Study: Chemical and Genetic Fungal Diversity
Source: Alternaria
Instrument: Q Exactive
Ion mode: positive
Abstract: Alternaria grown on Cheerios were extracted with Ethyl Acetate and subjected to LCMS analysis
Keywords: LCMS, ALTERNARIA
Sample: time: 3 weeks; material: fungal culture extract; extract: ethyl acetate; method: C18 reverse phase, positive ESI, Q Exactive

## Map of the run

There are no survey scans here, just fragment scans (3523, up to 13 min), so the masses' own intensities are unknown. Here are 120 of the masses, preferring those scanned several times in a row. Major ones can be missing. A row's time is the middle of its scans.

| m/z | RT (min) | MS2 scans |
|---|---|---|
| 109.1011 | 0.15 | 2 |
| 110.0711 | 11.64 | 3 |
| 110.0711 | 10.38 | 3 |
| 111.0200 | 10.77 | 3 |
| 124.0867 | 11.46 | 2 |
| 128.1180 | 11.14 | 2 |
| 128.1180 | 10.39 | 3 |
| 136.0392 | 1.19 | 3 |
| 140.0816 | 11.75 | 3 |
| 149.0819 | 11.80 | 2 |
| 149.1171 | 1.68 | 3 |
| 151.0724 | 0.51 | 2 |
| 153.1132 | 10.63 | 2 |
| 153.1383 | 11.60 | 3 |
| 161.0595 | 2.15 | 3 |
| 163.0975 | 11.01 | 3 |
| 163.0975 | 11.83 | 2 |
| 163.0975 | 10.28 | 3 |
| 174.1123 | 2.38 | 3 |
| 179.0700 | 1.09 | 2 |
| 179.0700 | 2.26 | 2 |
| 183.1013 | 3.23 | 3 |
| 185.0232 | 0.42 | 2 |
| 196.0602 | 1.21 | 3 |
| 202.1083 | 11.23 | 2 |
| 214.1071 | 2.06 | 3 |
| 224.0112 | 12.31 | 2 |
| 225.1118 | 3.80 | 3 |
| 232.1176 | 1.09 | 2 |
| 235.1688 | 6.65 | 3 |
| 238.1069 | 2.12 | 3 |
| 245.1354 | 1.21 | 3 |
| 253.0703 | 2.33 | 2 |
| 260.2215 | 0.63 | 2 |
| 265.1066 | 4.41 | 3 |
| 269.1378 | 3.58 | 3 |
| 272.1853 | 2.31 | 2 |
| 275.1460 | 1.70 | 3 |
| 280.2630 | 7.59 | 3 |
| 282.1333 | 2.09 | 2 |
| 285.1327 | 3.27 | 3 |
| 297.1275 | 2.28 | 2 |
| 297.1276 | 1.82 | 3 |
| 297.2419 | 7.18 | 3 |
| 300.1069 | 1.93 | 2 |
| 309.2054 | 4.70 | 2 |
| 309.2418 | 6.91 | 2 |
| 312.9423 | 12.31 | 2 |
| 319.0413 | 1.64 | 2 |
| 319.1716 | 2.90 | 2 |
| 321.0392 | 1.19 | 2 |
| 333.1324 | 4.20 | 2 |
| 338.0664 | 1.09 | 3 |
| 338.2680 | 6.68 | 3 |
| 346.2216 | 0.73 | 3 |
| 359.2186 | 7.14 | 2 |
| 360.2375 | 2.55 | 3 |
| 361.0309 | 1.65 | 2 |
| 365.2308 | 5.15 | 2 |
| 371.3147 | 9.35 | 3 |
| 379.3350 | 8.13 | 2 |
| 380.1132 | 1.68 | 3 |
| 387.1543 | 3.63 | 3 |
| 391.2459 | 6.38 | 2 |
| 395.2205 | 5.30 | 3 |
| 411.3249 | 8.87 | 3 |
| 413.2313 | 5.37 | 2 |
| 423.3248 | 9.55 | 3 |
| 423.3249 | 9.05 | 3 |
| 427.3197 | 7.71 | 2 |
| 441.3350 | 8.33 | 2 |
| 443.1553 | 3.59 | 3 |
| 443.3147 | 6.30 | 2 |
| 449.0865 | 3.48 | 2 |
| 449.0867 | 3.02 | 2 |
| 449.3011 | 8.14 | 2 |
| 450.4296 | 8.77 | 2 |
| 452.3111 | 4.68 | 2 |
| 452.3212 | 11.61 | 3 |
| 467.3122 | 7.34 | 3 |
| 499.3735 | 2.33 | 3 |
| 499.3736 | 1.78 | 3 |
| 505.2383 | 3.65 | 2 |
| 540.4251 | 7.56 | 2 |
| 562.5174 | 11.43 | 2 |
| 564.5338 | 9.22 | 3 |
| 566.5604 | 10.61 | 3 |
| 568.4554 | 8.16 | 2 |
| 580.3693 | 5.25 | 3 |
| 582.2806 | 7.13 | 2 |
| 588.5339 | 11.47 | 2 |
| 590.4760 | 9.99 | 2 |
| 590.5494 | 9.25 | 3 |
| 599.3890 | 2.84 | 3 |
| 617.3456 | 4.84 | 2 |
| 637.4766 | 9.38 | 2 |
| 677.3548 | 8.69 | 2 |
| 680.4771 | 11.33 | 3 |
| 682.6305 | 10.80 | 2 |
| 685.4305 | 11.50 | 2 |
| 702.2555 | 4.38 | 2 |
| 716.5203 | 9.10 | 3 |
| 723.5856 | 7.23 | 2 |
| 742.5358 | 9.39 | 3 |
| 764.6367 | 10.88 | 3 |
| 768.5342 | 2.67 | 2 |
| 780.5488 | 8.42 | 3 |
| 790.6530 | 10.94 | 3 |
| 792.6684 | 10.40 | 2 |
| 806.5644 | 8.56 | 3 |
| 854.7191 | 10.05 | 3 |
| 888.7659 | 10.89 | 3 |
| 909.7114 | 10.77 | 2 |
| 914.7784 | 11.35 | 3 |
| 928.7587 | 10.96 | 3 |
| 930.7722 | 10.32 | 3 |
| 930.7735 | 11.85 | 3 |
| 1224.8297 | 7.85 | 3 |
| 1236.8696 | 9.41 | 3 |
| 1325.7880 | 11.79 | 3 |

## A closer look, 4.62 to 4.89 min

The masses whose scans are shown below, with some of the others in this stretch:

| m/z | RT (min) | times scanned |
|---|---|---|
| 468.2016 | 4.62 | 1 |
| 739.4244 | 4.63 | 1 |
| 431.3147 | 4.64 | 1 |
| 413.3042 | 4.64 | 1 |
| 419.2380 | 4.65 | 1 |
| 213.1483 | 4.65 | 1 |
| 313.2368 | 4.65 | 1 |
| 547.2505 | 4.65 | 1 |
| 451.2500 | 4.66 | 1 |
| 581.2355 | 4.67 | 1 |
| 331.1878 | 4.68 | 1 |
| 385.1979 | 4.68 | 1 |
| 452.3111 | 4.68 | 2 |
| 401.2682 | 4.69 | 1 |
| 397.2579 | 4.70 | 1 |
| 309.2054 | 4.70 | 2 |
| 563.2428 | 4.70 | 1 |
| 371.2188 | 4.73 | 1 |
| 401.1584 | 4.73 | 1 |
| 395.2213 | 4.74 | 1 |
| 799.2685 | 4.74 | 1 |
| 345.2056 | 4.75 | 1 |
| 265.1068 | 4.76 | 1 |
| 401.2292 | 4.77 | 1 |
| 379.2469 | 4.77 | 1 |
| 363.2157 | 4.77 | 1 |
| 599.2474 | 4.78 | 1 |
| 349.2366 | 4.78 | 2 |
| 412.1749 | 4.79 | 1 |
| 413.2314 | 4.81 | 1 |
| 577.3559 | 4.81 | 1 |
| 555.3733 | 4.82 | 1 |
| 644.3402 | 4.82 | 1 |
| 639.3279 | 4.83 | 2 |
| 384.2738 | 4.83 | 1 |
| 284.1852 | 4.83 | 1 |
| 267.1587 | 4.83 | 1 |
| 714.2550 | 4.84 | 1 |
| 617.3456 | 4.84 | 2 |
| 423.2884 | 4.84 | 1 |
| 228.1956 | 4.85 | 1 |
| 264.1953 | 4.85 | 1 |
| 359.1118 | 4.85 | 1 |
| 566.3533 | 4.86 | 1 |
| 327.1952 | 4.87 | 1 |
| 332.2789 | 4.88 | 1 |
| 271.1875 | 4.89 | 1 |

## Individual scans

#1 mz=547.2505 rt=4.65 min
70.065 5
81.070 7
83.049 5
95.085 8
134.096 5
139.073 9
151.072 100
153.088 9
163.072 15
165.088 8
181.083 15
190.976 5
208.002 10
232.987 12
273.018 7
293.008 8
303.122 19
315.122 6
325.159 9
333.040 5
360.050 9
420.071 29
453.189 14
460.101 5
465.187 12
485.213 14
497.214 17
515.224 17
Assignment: Tentative composition C27H40NaO10+.
Annotated peaks: 81.070 = C6H9+ | 83.049 = C5H7O+ | 95.085 = C7H11+ | 139.073 = C6H12NaO2+ | 151.072 = C7H12NaO2+ | 153.088 = C7H14NaO2+ | 163.072 = C8H12NaO2+ | 165.088 = C8H14NaO2+ | 181.083 = C8H14NaO3+ | 303.122 = C17H19O5+ | 315.122 = C18H19O5+ | 485.213 = C25H34NaO8+ (loss of C2H6O2) | 515.224 = C26H36NaO9+ (loss of CH4O)

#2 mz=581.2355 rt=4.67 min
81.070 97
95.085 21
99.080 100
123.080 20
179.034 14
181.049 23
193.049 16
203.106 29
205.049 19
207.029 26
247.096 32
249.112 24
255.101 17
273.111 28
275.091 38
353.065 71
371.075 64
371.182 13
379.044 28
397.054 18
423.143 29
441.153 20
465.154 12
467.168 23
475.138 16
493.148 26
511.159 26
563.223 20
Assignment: Candidate ion formulas, none certain: C32H37O10+, score 0.78. If C32H37O10+: peaks explained: 511.159 C27H27O10+, 493.148 C27H25O9+, 467.168 C26H27O8+, 465.154 C26H25O8+, 441.153 C24H25O8+, 423.143 C24H23O7+, 397.054 C20H13O9+, 379.044 C20H11O8+, 371.075 C19H15O8+, 353.065 C19H13O7+, 275.091 C15H15O5+, 273.111 C16H17O4+, 255.101 C16H15O3+, 249.112 C14H17O4+, 247.096 C14H15O4+, 207.029 C10H7O5+, 205.049 C11H9O4+, 203.106 C13H15O2+, 193.049 C10H9O4+, 181.049 C9H9O4+, 179.034 C9H7O4+, 123.080 C8H11O+, 99.080 C6H11O+, 95.085 C7H11+, 81.070 C6H9+.

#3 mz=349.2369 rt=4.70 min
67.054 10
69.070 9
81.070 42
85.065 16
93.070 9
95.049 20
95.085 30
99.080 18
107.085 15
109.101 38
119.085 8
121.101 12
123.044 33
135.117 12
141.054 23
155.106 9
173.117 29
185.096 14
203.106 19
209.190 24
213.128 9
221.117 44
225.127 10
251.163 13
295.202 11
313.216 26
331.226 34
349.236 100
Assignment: Composition C21H33O4+; not identified further. Class: Prenol lipids.
Annotated peaks: 67.054 = C5H7+ | 69.070 = C5H9+ | 81.070 = C6H9+ | 85.065 = C5H9O+ | 93.070 = C7H9+ | 95.049 = C6H7O+ | 95.085 = C7H11+ | 99.080 = C6H11O+ | 107.085 = C8H11+ | 109.101 = C8H13+ | 119.085 = C9H11+ | 121.101 = C9H13+ | 123.044 = C7H7O2+ | 135.117 = C10H15+ | 141.054 = C7H9O3+ | 155.106 = C9H15O2+ | 173.117 = C9H17O3+ | 185.096 = C13H13O+ | 203.106 = C13H15O2+ | 209.190 = C14H25O+ | 221.117 = C13H17O3+ | 251.163 = C15H23O3+ (loss of C6H10O) | 313.216 = C21H29O2+ (loss of 2 H2O) | 331.226 = C21H31O3+ (loss of H2O) | 349.236 = C21H33O4+ (precursor)

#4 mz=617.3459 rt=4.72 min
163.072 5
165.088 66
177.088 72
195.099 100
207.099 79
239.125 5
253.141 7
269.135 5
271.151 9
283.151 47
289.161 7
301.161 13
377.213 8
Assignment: Tentative composition C23H45N12O8+.
Annotated peaks: 163.072 = C6H7N6+ | 165.088 = C6H9N6+ | 177.088 = C7H9N6+ | 195.099 = C7H11N6O+ | 207.099 = C8H11N6O+ | 239.125 = C9H15N6O2+ | 253.141 = C10H17N6O2+ | 269.135 = C10H17N6O3+ | 271.151 = C10H19N6O3+ | 283.151 = C11H19N6O3+ | 289.161 = C10H21N6O4+ | 301.161 = C11H21N6O4+ | 377.213 = C14H29N6O6+
Possible structures for C23H44N12O8 [M+H]+ (probability): COCN(COC)c1nc(NCNc2nc(N(COC)COC)nc(N(COC)COC)n2)nc(N(COC)COC)n1: 21% | none of these: 79%

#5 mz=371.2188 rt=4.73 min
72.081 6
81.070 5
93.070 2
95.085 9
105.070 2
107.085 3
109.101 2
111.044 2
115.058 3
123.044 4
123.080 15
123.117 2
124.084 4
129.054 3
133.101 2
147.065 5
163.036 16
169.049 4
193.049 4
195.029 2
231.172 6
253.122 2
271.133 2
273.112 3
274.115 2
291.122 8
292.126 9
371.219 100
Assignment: Tentative composition C21H32NaO4+.
Annotated peaks: 81.070 = C6H9+ | 93.070 = C7H9+ | 95.085 = C7H11+ | 105.070 = C8H9+ | 107.085 = C8H11+ | 109.101 = C8H13+ | 111.044 = C6H7O2+ | 123.044 = C7H7O2+ | 123.080 = C8H11O+ | 123.117 = C9H15+ | 129.054 = C6H9O3+ | 133.101 = C10H13+ | 147.065 = C6H11O4+ | 163.036 = C7H8NaO3+ | 169.049 = C8H9O4+ | 193.049 = C10H9O4+ | 231.172 = C14H24NaO+ | 371.219 = C21H32NaO4+ (precursor)

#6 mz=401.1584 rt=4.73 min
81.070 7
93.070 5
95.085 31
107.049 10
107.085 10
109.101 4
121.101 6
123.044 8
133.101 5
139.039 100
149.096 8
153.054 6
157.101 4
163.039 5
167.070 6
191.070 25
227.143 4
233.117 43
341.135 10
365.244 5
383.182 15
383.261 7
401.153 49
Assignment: Tentative composition C22H25O7+.
Annotated peaks: 81.070 = C6H9+ | 93.070 = C7H9+ | 95.085 = C7H11+ | 107.049 = C7H7O+ | 107.085 = C8H11+ | 109.101 = C8H13+ | 121.101 = C9H13+ | 123.044 = C7H7O2+ | 133.101 = C10H13+ | 139.039 = C7H7O3+ | 149.096 = C10H13O+ | 153.054 = C8H9O3+ | 157.101 = C12H13+ | 163.039 = C9H7O3+ | 167.070 = C9H11O3+ | 191.070 = C11H11O3+ | 227.143 = C16H19O+ | 233.117 = C14H17O3+

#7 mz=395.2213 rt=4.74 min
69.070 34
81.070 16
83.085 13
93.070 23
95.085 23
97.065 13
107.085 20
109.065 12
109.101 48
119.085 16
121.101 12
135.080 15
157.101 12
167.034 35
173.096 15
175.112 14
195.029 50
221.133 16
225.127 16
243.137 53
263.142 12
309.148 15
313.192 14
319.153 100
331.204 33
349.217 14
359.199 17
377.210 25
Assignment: Tentative composition C25H31O4+. This scan alone may not settle the call.
Annotated peaks: 69.070 = C5H9+ | 81.070 = C6H9+ | 83.085 = C6H11+ | 93.070 = C7H9+ | 95.085 = C7H11+ | 97.065 = C6H9O+ | 107.085 = C8H11+ | 109.065 = C7H9O+ | 109.101 = C8H13+ | 119.085 = C9H11+ | 121.101 = C9H13+ | 135.080 = C9H11O+ | 157.101 = C12H13+ | 167.034 = C8H7O4+ | 173.096 = C12H13O+ | 175.112 = C12H15O+ | 225.127 = C16H17O+ | 243.137 = C16H19O2+ | 263.142 = C19H19O+ | 309.148 = C20H21O3+ (loss of C5H10O) | 331.204 = C24H27O+ (loss of CH2O2 + H2O) | 359.199 = C25H27O2+ (loss of 2 H2O) | 377.210 = C25H29O3+ (loss of H2O)

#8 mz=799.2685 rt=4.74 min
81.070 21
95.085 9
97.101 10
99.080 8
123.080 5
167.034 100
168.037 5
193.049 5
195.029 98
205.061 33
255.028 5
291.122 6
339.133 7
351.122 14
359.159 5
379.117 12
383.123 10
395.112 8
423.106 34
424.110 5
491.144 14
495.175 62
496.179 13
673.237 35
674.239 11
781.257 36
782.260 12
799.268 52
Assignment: Precursor loses H2O to 781.257. Low-mass fragments fit 123.080 C8H11O+, 99.080 C6H11O+, 97.101 C7H13+, 95.085 C7H11+, 81.070 C6H9+.

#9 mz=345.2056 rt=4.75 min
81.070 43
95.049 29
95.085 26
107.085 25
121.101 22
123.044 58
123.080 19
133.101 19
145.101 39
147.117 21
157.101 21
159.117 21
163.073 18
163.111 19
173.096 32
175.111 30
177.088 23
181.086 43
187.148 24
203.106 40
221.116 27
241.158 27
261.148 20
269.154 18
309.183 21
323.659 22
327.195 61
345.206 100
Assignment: Composition C21H29O4+; not identified further.
Annotated peaks: 81.070 = C6H9+ | 95.049 = C6H7O+ | 95.085 = C7H11+ | 107.085 = C8H11+ | 121.101 = C9H13+ | 123.044 = C7H7O2+ | 123.080 = C8H11O+ | 133.101 = C10H13+ | 145.101 = C11H13+ | 147.117 = C11H15+ | 157.101 = C12H13+ | 159.117 = C12H15+ | 163.111 = C11H15O+ | 173.096 = C12H13O+ | 175.111 = C12H15O+ | 181.086 = C10H13O3+ | 187.148 = C14H19+ | 203.106 = C13H15O2+ | 221.116 = C13H17O3+ | 241.158 = C17H21O+ | 261.148 = C16H21O3+ (loss of C5H8O) | 269.154 = C18H21O2+ (loss of C3H8O2) | 327.195 = C21H27O3+ (loss of H2O) | 345.206 = C21H29O4+ (precursor)

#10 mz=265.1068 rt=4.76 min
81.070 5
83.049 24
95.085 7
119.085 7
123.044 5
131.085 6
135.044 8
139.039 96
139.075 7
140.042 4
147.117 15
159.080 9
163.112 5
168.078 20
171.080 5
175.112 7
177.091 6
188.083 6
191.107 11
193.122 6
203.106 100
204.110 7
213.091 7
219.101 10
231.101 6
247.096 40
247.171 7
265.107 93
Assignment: Composition C14H17O5+; not identified further.
Annotated peaks: 81.070 = C6H9+ | 83.049 = C5H7O+ | 95.085 = C7H11+ | 119.085 = C9H11+ | 123.044 = C7H7O2+ | 131.085 = C10H11+ | 135.044 = C8H7O2+ | 139.039 = C7H7O3+ | 139.075 = C8H11O2+ | 147.117 = C11H15+ | 159.080 = C11H11O+ | 163.112 = C11H15O+ | 168.078 = C9H12O3+• | 171.080 = C12H11O+ (loss of C2H6O4) | 175.112 = C12H15O+ (loss of C2H2O4) | 177.091 = C11H13O2+ (loss of C3H4O3) | 191.107 = C12H15O2+ (loss of C2H2O3) | 193.122 = C12H17O2+ (loss of C2O3) | 203.106 = C13H15O2+ (loss of CH2O3) | 219.101 = C13H15O3+ (loss of CH2O2) | 247.096 = C14H15O4+ (loss of H2O) | 265.107 = C14H17O5+ (precursor)

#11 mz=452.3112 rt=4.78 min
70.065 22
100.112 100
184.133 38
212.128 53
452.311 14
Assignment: Likely formula C24H41N3O5 ([M+H]+, ion C24H42N3O5+). Class: Peptidomimetics.
Annotated peaks: 70.065 = C4H8N+ | 100.112 = C6H14N+ | 184.133 = C10H18NO2+ | 212.128 = C11H18NO3+ | 452.311 = C24H42N3O5+ (precursor)

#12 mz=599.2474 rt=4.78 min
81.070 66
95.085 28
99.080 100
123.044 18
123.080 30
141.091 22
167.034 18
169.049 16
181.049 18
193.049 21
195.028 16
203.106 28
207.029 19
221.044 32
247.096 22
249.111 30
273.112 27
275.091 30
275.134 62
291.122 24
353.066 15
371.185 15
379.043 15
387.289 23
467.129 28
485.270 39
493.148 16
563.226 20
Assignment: Likely formula C32H38O11 ([M+H]+, ion C32H39O11+).
Annotated peaks: 81.070 = C6H9+ | 95.085 = C7H11+ | 99.080 = C6H11O+ | 123.044 = C7H7O2+ | 123.080 = C8H11O+ | 141.091 = C8H13O2+ | 167.034 = C8H7O4+ | 169.049 = C8H9O4+ | 181.049 = C9H9O4+ | 193.049 = C10H9O4+ | 195.028 = C9H7O5+ | 203.106 = C13H15O2+ | 207.029 = C10H7O5+ | 221.044 = C11H9O5+ | 247.096 = C14H15O4+ | 249.111 = C14H17O4+ | 273.112 = C16H17O4+ | 275.091 = C15H15O5+ | 291.122 = C16H19O5+ | 353.066 = C19H13O7+ | 371.185 = C22H27O5+ | 563.226 = C32H35O9+ (loss of 2 H2O)

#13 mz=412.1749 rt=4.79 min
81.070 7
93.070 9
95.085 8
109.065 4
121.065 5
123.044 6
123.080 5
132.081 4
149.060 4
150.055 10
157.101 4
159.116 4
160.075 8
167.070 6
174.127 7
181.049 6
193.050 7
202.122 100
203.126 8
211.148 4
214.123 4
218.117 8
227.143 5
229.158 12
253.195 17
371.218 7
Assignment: Candidate ion formulas, none certain: C23H26NO6+, score 0.86. Top candidate: [M+H]+ of C23H25NO6. If C23H26NO6+: fragment formulas: 229.158 C16H21O+, 227.143 C16H19O+, 218.117 C13H16NO2+, 211.148 C16H19+, 202.122 C13H16NO+, 193.050 C10H9O4+, 181.049 C9H9O4+, 174.127 C12H16N+, 167.070 C9H11O3+, 160.075 C10H10NO+, 159.116 C12H15+, 157.101 C12H13+, 150.055 C8H8NO2+, 149.060 C9H9O2+, 132.081 C9H10N+, 123.080 C8H11O+, 123.044 C7H7O2+, 121.065 C8H9O+, 109.065 C7H9O+, 95.085 C7H11+, 93.070 C7H9+, 81.070 C6H9+.

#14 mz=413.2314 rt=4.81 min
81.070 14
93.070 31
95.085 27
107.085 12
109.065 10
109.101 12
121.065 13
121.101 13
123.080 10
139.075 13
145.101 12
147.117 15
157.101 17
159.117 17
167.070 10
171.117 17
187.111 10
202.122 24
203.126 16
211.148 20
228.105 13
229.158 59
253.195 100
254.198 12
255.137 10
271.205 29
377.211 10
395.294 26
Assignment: Tentative composition C25H33O5+.
Annotated peaks: 81.070 = C6H9+ | 93.070 = C7H9+ | 95.085 = C7H11+ | 107.085 = C8H11+ | 109.065 = C7H9O+ | 109.101 = C8H13+ | 121.065 = C8H9O+ | 121.101 = C9H13+ | 123.080 = C8H11O+ | 139.075 = C8H11O2+ | 145.101 = C11H13+ | 147.117 = C11H15+ | 157.101 = C12H13+ | 159.117 = C12H15+ | 167.070 = C9H11O3+ | 171.117 = C13H15+ | 187.111 = C13H15O+ | 211.148 = C16H19+ | 229.158 = C16H21O+ | 253.195 = C19H25+ | 255.137 = C17H19O2+ | 271.205 = C19H27O+ | 377.211 = C25H29O3+ (loss of 2 H2O)

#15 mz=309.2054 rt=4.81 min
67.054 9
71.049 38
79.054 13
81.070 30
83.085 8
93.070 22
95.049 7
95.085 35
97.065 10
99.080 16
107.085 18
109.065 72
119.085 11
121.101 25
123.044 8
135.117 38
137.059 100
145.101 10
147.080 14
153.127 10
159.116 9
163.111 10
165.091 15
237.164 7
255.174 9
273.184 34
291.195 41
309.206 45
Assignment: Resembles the [M+H-2H2O]+ spectrum of FA 18:2;O3 (m/z 293.2111); the precursor differs by +O. Ion formula C18H29O4+. The formula is firmer than the structure.
Annotated peaks: 67.054 = C5H7+ | 71.049 = C4H7O+ | 79.054 = C6H7+ | 81.070 = C6H9+ | 83.085 = C6H11+ | 93.070 = C7H9+ | 95.049 = C6H7O+ | 95.085 = C7H11+ | 97.065 = C6H9O+ | 99.080 = C6H11O+ | 107.085 = C8H11+ | 109.065 = C7H9O+ | 119.085 = C9H11+ | 121.101 = C9H13+ | 123.044 = C7H7O2+ | 135.117 = C10H15+ | 137.059 = C8H9O2+ | 145.101 = C11H13+ | 147.080 = C10H11O+ | 159.116 = C12H15+ | 163.111 = C11H15O+ | 165.091 = C10H13O2+ | 255.174 = C18H23O+ (loss of 3 H2O) | 273.184 = C18H25O2+ (loss of 2 H2O) | 291.195 = C18H27O3+ (loss of H2O) | 309.206 = C18H29O4+ (precursor)

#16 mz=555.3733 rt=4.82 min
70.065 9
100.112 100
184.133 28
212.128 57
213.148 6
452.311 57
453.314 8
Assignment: Likely formula C28H50N4O7 ([M+H]+, ion C28H51N4O7+).
Annotated peaks: 70.065 = C4H8N+ | 100.112 = C6H14N+ | 184.133 = C10H18NO2+ | 212.128 = C11H18NO3+ | 213.148 = C12H21O3+ | 452.311 = C24H42N3O5+

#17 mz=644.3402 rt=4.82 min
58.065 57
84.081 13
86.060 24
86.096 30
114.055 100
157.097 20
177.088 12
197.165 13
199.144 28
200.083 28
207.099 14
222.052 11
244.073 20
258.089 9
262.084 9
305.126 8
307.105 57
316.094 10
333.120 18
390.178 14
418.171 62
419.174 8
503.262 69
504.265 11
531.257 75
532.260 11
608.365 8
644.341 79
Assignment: [M+H]+ of C30H50ClN5O8; a weak lead is [b-MePro] destruxin E chlorohydrin, CCC(C)C1NC(=O)C2C(C)CCN2C(=O)C(CC(O)CCl)OC(=O)CCNC(=O)C(C)N(C)C(=O)C(C(C)C)N(C)C1=O or something close to it. Class: Peptidomimetics.
Annotated peaks: 58.065 = C3H8N+ | 84.081 = C5H10N+ | 86.060 = C4H8NO+ | 86.096 = C5H12N+ | 114.055 = C5H8NO2+ | 157.097 = C7H13N2O2+ | 197.165 = C11H21N2O+ | 199.144 = C10H19N2O2+ | 200.083 = C10H15ClNO+ | 222.052 = C8H13ClNO4+ | 244.073 = C11H15ClNO3+ | 258.089 = C12H17ClNO3+ | 262.084 = C11H17ClNO4+ | 305.126 = C13H22ClN2O4+ | 307.105 = C12H20ClN2O5+ | 316.094 = C14H19ClNO5+ | 333.120 = C14H22ClN2O5+ | 390.178 = C17H29ClN3O5+ | 503.262 = C23H40ClN4O6+ | 531.257 = C24H40ClN4O7+ | 608.365 = C30H50N5O8+ (loss of HCl) | 644.341 = C30H51ClN5O8+ (precursor)
Possible structures for C30H50ClN5O8 [M+H]+ (probability): [b-MePro] destruxin E chlorohydrin, CCC(C)C1NC(=O)C2C(C)CCN2C(=O)C(CC(O)CCl)OC(=O)CCNC(=O)C(C)N(C)C(=O)C(C(C)C)N(C)C1=O: 35% | none of these: 65%

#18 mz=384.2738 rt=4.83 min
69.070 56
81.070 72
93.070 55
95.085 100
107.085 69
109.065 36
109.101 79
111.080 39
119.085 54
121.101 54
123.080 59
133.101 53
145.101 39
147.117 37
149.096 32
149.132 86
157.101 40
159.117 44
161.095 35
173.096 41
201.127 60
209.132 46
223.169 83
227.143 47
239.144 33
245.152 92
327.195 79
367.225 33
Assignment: Composition C21H38NO5+; not identified further.
Annotated peaks: 69.070 = C5H9+ | 81.070 = C6H9+ | 93.070 = C7H9+ | 95.085 = C7H11+ | 107.085 = C8H11+ | 109.065 = C7H9O+ | 109.101 = C8H13+ | 111.080 = C7H11O+ | 119.085 = C9H11+ | 121.101 = C9H13+ | 123.080 = C8H11O+ | 133.101 = C10H13+ | 145.101 = C11H13+ | 147.117 = C11H15+ | 149.096 = C10H13O+ | 149.132 = C11H17+ | 157.101 = C12H13+ | 159.117 = C12H15+ | 161.095 = C11H13O+ | 173.096 = C12H13O+ | 201.127 = C14H17O+ | 209.132 = C16H17+ | 223.169 = C14H23O2+

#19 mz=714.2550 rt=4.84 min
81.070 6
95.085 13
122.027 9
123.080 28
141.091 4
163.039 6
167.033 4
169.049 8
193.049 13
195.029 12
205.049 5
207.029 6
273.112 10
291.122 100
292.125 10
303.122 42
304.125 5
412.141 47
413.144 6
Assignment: Low-mass fragments fit 169.049 C8H9O4+, 123.080 C8H11O+, 95.085 C7H11+, 81.070 C6H9+. Candidate ion formulas, none certain: C27H44N3O19+, score 0.37.

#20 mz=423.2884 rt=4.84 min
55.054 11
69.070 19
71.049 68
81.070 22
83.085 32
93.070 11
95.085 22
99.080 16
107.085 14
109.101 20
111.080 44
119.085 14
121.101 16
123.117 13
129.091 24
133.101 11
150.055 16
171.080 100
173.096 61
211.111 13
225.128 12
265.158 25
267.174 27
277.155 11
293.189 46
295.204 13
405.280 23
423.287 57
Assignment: Tentative composition C28H39O3+. This scan alone may not settle the call.
Annotated peaks: 55.054 = C4H7+ | 69.070 = C5H9+ | 71.049 = C4H7O+ | 81.070 = C6H9+ | 83.085 = C6H11+ | 93.070 = C7H9+ | 95.085 = C7H11+ | 99.080 = C6H11O+ | 107.085 = C8H11+ | 109.101 = C8H13+ | 111.080 = C7H11O+ | 119.085 = C9H11+ | 121.101 = C9H13+ | 123.117 = C9H15+ | 129.091 = C7H13O2+ | 133.101 = C10H13+ | 171.080 = C12H11O+ | 173.096 = C12H13O+ | 211.111 = C15H15O+ | 225.128 = C16H17O+ | 265.158 = C19H21O+ | 267.174 = C19H23O+ | 293.189 = C21H25O+ | 295.204 = C21H27O+ | 423.287 = C28H39O3+ (precursor)

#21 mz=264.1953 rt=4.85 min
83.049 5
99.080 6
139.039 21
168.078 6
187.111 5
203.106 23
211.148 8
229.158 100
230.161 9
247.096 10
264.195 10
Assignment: Likely formula C16H22O2 ([M+NH4]+, ion C16H26NO2+).
Annotated peaks: 83.049 = C5H7O+ | 99.080 = C6H11O+ | 187.111 = C13H15O+ | 211.148 = C16H19+ (loss of 2 H2O + NH3) | 229.158 = C16H21O+ (loss of H2O + NH3) | 264.195 = C16H26NO2+ (precursor)

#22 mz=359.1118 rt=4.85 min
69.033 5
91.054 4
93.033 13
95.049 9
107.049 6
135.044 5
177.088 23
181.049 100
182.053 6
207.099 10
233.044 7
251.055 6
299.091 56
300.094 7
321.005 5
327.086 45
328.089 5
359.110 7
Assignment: Likely formula C19H18O7 ([M+H]+, ion C19H19O7+).
Annotated peaks: 69.033 = C4H5O+ | 91.054 = C7H7+ | 93.033 = C6H5O+ | 95.049 = C6H7O+ | 107.049 = C7H7O+ | 135.044 = C8H7O2+ | 181.049 = C9H9O4+ | 233.044 = C12H9O5+ | 251.055 = C12H11O6+ | 299.091 = C17H15O5+ (loss of C2H4O2) | 327.086 = C18H15O6+ (loss of CH4O) | 359.110 = C19H19O7+ (precursor)

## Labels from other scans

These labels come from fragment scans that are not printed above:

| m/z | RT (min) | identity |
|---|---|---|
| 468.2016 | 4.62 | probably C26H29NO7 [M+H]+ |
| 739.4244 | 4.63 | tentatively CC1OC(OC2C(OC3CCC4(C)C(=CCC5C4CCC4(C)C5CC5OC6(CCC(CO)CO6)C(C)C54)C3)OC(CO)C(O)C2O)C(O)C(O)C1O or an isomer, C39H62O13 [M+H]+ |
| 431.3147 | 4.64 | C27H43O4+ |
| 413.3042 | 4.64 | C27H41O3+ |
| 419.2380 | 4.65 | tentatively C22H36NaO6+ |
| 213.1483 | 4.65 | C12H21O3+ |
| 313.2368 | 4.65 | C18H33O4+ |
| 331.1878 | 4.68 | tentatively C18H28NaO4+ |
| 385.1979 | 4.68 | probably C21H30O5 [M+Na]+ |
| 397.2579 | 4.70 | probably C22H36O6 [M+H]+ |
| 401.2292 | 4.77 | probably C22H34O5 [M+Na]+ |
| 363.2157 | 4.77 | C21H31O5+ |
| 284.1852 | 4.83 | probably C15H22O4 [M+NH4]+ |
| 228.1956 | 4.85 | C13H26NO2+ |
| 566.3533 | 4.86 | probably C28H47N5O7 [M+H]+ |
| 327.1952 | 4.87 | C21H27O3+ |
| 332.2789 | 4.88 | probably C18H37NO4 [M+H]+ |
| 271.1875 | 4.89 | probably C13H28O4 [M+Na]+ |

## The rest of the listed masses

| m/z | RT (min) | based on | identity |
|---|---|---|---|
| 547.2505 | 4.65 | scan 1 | tentatively C27H40NaO10+ |
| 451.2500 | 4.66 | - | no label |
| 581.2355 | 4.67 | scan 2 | no label |
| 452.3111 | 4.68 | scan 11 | probably C24H41N3O5 [M+H]+ |
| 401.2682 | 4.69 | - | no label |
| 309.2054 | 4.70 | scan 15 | C18H29O4+ |
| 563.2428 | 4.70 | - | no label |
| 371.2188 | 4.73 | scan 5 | tentatively C21H32NaO4+ |
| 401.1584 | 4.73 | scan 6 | tentatively C22H25O7+ |
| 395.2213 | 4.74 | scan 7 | tentatively C25H31O4+ |
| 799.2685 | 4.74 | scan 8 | no label |
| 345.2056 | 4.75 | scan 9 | C21H29O4+ |
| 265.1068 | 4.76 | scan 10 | C14H17O5+ |
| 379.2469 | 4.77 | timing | probably [M+H-H2O]+ of the molecule that gives 397.2579 (C22H36O6) |
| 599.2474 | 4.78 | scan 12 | probably C32H38O11 [M+H]+ |
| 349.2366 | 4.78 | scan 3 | C21H33O4+ |
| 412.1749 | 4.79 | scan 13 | no label |
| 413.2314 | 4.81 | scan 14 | tentatively C25H33O5+ |
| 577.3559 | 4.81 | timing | probably [M+Na]+ of the molecule that gives 555.3733 (C28H50N4O7) |
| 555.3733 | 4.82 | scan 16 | probably C28H50N4O7 [M+H]+ |
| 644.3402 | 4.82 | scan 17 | tentatively [b-MePro] destruxin E chlorohydrin or an isomer, C30H50ClN5O8 [M+H]+ |
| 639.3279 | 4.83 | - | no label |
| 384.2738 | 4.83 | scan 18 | C21H38NO5+ |
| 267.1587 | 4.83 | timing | probably [M+H]+ of the molecule that gives 284.1852 (C15H22O4) |
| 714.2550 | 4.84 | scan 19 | no label |
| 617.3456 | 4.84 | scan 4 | tentatively C23H45N12O8+ |
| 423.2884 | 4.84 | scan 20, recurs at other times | tentatively C28H39O3+ (perhaps background, or a peak's tail) |
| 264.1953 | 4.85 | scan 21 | probably C16H22O2 [M+NH4]+ |
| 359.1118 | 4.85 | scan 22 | probably C19H18O7 [M+H]+ |

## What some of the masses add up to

- At 4.70 min, 2 masses probably come from one molecule, C22H36O6: 397.2579 [M+H]+ and 379.2469 [M+H-H2O]+.
- At 4.82 min, 2 masses probably come from one molecule, C28H50N4O7: 555.3733 [M+H]+ and 577.3559 [M+Na]+.
- At 4.83 min, 2 masses probably come from one molecule, C15H22O4: 284.1852 [M+NH4]+ and 267.1587 [M+H]+.